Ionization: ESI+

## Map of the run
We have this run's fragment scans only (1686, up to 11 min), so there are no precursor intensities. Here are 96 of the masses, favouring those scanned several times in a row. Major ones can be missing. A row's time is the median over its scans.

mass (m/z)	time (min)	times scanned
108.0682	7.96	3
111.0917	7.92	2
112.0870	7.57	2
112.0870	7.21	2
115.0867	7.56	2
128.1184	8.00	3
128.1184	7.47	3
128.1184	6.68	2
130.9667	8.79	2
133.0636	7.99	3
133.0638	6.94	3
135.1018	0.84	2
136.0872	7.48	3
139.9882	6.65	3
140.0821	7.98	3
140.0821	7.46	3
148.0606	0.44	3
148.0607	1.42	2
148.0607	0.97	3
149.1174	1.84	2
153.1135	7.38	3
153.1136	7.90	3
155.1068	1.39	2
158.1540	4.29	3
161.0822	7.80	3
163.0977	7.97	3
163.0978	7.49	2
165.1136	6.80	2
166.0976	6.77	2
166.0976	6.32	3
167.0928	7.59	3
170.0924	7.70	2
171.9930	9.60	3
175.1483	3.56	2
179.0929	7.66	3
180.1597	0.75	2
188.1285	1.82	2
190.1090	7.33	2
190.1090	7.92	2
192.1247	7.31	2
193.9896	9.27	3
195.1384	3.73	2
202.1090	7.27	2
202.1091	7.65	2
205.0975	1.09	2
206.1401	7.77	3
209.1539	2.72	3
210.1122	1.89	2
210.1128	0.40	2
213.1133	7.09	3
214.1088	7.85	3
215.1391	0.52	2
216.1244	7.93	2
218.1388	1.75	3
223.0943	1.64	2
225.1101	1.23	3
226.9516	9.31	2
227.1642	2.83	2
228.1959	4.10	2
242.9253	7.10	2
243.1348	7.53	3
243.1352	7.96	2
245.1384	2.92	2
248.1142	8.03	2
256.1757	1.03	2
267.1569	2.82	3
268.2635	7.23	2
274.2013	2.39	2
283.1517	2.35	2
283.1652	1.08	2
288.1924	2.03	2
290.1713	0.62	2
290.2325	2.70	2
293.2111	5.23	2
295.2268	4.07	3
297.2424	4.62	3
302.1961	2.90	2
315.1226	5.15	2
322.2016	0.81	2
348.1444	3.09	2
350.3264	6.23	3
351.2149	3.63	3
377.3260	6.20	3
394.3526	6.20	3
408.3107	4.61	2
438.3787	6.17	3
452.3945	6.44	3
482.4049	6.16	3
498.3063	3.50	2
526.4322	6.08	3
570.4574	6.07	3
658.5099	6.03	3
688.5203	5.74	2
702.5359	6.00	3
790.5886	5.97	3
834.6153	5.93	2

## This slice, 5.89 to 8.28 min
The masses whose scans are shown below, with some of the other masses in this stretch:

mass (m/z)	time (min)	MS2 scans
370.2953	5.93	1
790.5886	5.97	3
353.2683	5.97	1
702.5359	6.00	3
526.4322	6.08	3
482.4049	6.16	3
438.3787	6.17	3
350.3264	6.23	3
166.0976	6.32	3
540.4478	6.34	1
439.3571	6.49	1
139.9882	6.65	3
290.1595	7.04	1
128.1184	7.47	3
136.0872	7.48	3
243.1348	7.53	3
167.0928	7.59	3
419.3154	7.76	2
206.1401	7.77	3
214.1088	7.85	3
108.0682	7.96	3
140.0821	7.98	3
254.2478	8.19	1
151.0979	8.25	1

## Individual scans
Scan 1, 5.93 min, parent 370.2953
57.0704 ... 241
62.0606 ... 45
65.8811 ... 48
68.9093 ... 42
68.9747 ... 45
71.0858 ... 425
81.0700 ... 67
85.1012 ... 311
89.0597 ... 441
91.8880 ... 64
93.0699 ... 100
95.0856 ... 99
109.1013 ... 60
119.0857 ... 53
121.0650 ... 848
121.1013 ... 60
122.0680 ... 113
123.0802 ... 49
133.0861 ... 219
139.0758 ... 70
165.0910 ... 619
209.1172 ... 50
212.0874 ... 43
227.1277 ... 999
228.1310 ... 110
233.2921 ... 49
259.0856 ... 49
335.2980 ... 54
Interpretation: C21H40NO4+; most likely C21H36O4 as [M+NH4]+. No structure assigned. (p = 0.96). Class: Phenol ethers.
Peak assignments:
57.0704: C4H9+
71.0858: C5H11+
81.0700: C6H9+
85.1012: C6H13+
93.0699: C7H9+
95.0856: C7H11+
109.1013: C8H13+
119.0857: C9H11+
121.0650: C8H9O+
121.1013: C9H13+
123.0802: C8H11O+
139.0758: C8H11O2+
165.0910: C10H13O2+
227.1277: C12H19O4+

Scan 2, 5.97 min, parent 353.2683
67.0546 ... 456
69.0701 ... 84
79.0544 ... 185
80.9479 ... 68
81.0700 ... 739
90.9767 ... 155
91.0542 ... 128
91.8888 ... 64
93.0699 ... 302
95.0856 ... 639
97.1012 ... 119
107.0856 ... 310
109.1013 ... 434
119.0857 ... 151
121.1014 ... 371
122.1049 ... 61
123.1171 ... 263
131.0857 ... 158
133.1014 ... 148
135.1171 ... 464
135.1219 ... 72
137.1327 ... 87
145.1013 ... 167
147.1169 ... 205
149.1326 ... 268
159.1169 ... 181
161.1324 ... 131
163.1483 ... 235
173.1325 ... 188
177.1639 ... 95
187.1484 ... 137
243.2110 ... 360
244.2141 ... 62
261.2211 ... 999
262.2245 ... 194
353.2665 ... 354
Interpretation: [M+H]+ of MG 18:3, C21H36O4. (p = 0.93).
Peak assignments:
67.0546: C5H7+
69.0701: C5H9+
79.0544: C6H7+
81.0700: C6H9+
91.0542: C7H7+
93.0699: C7H9+
95.0856: C7H11+
97.1012: C7H13+
107.0856: C8H11+
109.1013: C8H13+
119.0857: C9H11+
121.1014: C9H13+
123.1171: C9H15+
131.0857: C10H11+
133.1014: C10H13+
135.1171: C10H15+
137.1327: C10H17+
145.1013: C11H13+
147.1169: C11H15+
149.1326: C11H17+
159.1169: C12H15+
161.1324: C12H17+
163.1483: C12H19+
173.1325: C13H17+
177.1639: C13H21+
187.1484: C14H19+
243.2110: C18H27+
261.2211: C18H29O+ (C3H8O3 lost)
353.2665: C21H37O4+ (precursor)

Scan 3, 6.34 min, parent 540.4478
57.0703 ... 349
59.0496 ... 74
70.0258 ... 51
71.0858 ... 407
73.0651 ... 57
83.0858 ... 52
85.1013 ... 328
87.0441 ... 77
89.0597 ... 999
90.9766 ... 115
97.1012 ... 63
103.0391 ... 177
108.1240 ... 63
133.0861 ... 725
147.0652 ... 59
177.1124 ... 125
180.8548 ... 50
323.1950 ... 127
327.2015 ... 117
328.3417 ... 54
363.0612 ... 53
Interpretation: C28H62NO8+; most likely C28H58O8 as [M+NH4]+. No structure assigned. (p = 0.97). Class: Organooxygen compounds.
Candidates for C28H58O8 [M+NH4]+, with the chance of each:
CCCCCCCCCCCCCCOCCOCCOCCOCCOCCOCCOCCO (0.48)
other (0.52)
Peak assignments:
57.0703: C4H9+
59.0496: C3H7O+
71.0858: C5H11+
73.0651: C4H9O+
83.0858: C6H11+
85.1013: C6H13+
87.0441: C4H7O2+
97.1012: C7H13+
103.0391: C4H7O3+
147.0652: C6H11O4+
327.2015: C14H31O8+

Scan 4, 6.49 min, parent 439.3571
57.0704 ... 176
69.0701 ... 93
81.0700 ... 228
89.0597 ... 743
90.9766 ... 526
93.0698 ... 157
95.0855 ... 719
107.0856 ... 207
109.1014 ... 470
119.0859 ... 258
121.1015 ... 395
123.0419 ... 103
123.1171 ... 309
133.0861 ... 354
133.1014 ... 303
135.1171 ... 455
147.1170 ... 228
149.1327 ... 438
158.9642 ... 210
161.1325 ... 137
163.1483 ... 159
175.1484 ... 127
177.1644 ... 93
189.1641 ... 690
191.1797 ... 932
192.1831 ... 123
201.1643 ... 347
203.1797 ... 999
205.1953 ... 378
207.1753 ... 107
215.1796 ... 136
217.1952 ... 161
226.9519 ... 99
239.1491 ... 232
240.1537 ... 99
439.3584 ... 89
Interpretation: Composition C30H47O2+; not identified further. (p = 1.00). Class: Prenol lipids.
Peak assignments:
57.0704: C4H9+
69.0701: C5H9+
81.0700: C6H9+
93.0698: C7H9+
95.0855: C7H11+
107.0856: C8H11+
109.1014: C8H13+
119.0859: C9H11+
121.1015: C9H13+
123.1171: C9H15+
133.1014: C10H13+
135.1171: C10H15+
147.1170: C11H15+
149.1327: C11H17+
161.1325: C12H17+
163.1483: C12H19+
175.1484: C13H19+
177.1644: C13H21+
189.1641: C14H21+
191.1797: C14H23+
201.1643: C15H21+
203.1797: C15H23+
205.1953: C15H25+
207.1753: C14H23O+
215.1796: C16H23+
217.1952: C16H25+
439.3584: C30H47O2+ (precursor)

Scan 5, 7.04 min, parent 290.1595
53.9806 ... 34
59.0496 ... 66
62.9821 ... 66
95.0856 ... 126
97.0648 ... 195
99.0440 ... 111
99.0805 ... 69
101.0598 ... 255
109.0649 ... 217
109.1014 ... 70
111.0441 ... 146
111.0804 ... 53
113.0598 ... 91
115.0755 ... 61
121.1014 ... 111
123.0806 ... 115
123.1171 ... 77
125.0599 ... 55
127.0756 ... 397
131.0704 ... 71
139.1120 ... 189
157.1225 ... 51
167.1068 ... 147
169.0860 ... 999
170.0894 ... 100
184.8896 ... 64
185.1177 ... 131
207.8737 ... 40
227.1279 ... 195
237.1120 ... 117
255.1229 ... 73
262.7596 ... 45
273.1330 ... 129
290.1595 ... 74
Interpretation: Composition C13H24NO6+; not identified further. (p = 0.98).
Peak assignments:
59.0496: C3H7O+
95.0856: C7H11+
97.0648: C6H9O+
99.0440: C5H7O2+
99.0805: C6H11O+
101.0598: C5H9O2+
109.0649: C7H9O+
109.1014: C8H13+
111.0441: C6H7O2+
111.0804: C7H11O+
113.0598: C6H9O2+
115.0755: C6H11O2+
121.1014: C9H13+
123.0806: C8H11O+
123.1171: C9H15+
125.0599: C7H9O2+
127.0756: C7H11O2+
131.0704: C6H11O3+
139.1120: C9H15O+
157.1225: C9H17O2+
167.1068: C10H15O2+
169.0860: C9H13O3+
185.1177: C10H17O3+
227.1279: C12H19O4+ (CH5NO2 lost)
237.1120: C13H17O4+ (2 H2O + NH3 lost)
255.1229: C13H19O5+ (H2O + NH3 lost)
273.1330: C13H21O6+ (NH3 lost)
290.1595: C13H24NO6+ (precursor)

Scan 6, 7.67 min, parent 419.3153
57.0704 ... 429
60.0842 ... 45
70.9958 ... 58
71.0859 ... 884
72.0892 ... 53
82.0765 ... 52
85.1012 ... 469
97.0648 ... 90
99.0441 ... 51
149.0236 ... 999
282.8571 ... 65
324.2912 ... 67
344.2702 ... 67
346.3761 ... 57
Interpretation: Level 4: C26H42O4 | [M+H]+.
Peak assignments:
57.0704: C4H9+
71.0859: C5H11+
85.1012: C6H13+
97.0648: C6H9O+
99.0441: C5H7O2+
149.0236: C8H5O3+

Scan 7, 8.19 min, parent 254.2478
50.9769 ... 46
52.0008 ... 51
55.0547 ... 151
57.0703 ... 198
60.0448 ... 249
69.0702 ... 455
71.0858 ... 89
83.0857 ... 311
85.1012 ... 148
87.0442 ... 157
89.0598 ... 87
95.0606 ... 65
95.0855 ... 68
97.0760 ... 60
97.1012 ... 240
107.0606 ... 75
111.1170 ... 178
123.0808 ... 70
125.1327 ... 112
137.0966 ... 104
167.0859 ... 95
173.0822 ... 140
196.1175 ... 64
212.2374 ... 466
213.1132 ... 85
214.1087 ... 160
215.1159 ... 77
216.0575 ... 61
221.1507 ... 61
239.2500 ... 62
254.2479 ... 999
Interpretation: Composition C16H32NO+; not identified further. (p = 0.99).
Candidates, with the chance of each:
N-(3-hydroxytetradecan-2-yl)acetamide, CCCCCCCCCCCC(O)C(C)NC(C)=O as [M+H-H2O]+ (0.20)
N-[(Z)-tetradec-9-enyl]acetamide, CCCCC=CCCCCCCCCNC(C)=O as [M+H]+ (0.06)
other (0.74)
Peak assignments:
55.0547: C4H7+
57.0703: C4H9+
60.0448: C2H6NO+
69.0702: C5H9+
71.0858: C5H11+
83.0857: C6H11+
85.1012: C6H13+
95.0855: C7H11+
97.1012: C7H13+
111.1170: C8H15+
123.0808: C8H11O+
125.1327: C9H17+
137.0966: C9H13O+
212.2374: C14H30N+ (C2H2O lost)
254.2479: C16H32NO+ (precursor)

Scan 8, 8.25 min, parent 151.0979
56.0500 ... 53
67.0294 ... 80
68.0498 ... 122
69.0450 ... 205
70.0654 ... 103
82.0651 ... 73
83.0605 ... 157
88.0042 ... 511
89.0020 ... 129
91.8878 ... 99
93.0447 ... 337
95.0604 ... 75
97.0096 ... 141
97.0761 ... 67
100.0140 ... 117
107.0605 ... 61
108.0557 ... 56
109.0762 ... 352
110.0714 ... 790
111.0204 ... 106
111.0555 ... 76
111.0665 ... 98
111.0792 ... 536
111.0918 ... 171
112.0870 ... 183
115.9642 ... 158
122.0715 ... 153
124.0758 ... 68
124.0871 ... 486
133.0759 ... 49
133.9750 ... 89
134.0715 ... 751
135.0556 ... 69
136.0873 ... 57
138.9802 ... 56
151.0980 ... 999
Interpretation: Composition C7H11N4+; not identified further. (p = 0.98).
Peak assignments:
56.0500: C3H6N+ (C4H5N3 lost)
67.0294: C3H3N2+ (C4H8N2 lost)
68.0498: C4H6N+ (C3H5N3 lost)
69.0450: C3H5N2+ (C4H6N2 lost)
70.0654: C4H8N+ (C3H3N3 lost)
82.0651: C5H8N+ (C2H3N3 lost)
83.0605: C4H7N2+ (C3H4N2 lost)
93.0447: C5H5N2+ (C2H6N2 lost)
95.0604: C5H7N2+ (C2H4N2 lost)
97.0761: C5H9N2+ (C2H2N2 lost)
107.0605: C6H7N2+ (CH4N2 lost)
108.0557: C5H6N3+ (C2H5N lost)
109.0762: C6H9N2+ (CH2N2 lost)
110.0714: C5H8N3+ (C2H3N lost)
111.0665: C4H7N4+ (C3H4 lost)
111.0918: C6H11N2+ (CN2 lost)
112.0870: C5H10N3+ (C2HN lost)
122.0715: C6H8N3+ (CH3N lost)
124.0871: C6H10N3+ (HCN lost)
134.0715: C7H8N3+ (NH3 lost)
151.0980: C7H11N4+ (precursor)

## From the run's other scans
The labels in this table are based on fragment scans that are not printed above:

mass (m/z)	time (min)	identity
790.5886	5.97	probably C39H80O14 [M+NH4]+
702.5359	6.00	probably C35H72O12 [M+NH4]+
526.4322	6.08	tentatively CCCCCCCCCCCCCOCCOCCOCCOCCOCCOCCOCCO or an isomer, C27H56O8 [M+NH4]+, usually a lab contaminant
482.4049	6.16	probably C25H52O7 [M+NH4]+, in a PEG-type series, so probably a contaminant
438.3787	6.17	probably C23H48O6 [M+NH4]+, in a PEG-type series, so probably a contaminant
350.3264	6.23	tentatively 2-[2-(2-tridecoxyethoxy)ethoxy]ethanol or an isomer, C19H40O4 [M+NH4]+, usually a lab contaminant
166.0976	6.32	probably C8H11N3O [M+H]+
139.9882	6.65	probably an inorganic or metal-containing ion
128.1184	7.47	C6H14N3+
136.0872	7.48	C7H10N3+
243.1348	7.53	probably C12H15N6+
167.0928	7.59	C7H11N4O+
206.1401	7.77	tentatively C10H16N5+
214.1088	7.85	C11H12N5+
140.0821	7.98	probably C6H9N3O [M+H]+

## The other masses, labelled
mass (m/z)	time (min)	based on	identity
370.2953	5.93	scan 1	probably C21H36O4 [M+NH4]+
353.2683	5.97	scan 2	MG 18:3, C21H36O4 [M+H]+
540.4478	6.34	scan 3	probably C28H58O8 [M+NH4]+, in a PEG-type series, so probably a contaminant
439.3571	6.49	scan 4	C30H47O2+
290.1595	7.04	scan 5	C13H24NO6+
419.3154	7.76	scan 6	probably C26H42O4 [M+H]+
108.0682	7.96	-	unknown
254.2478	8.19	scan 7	C16H32NO+
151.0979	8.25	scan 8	C7H11N4+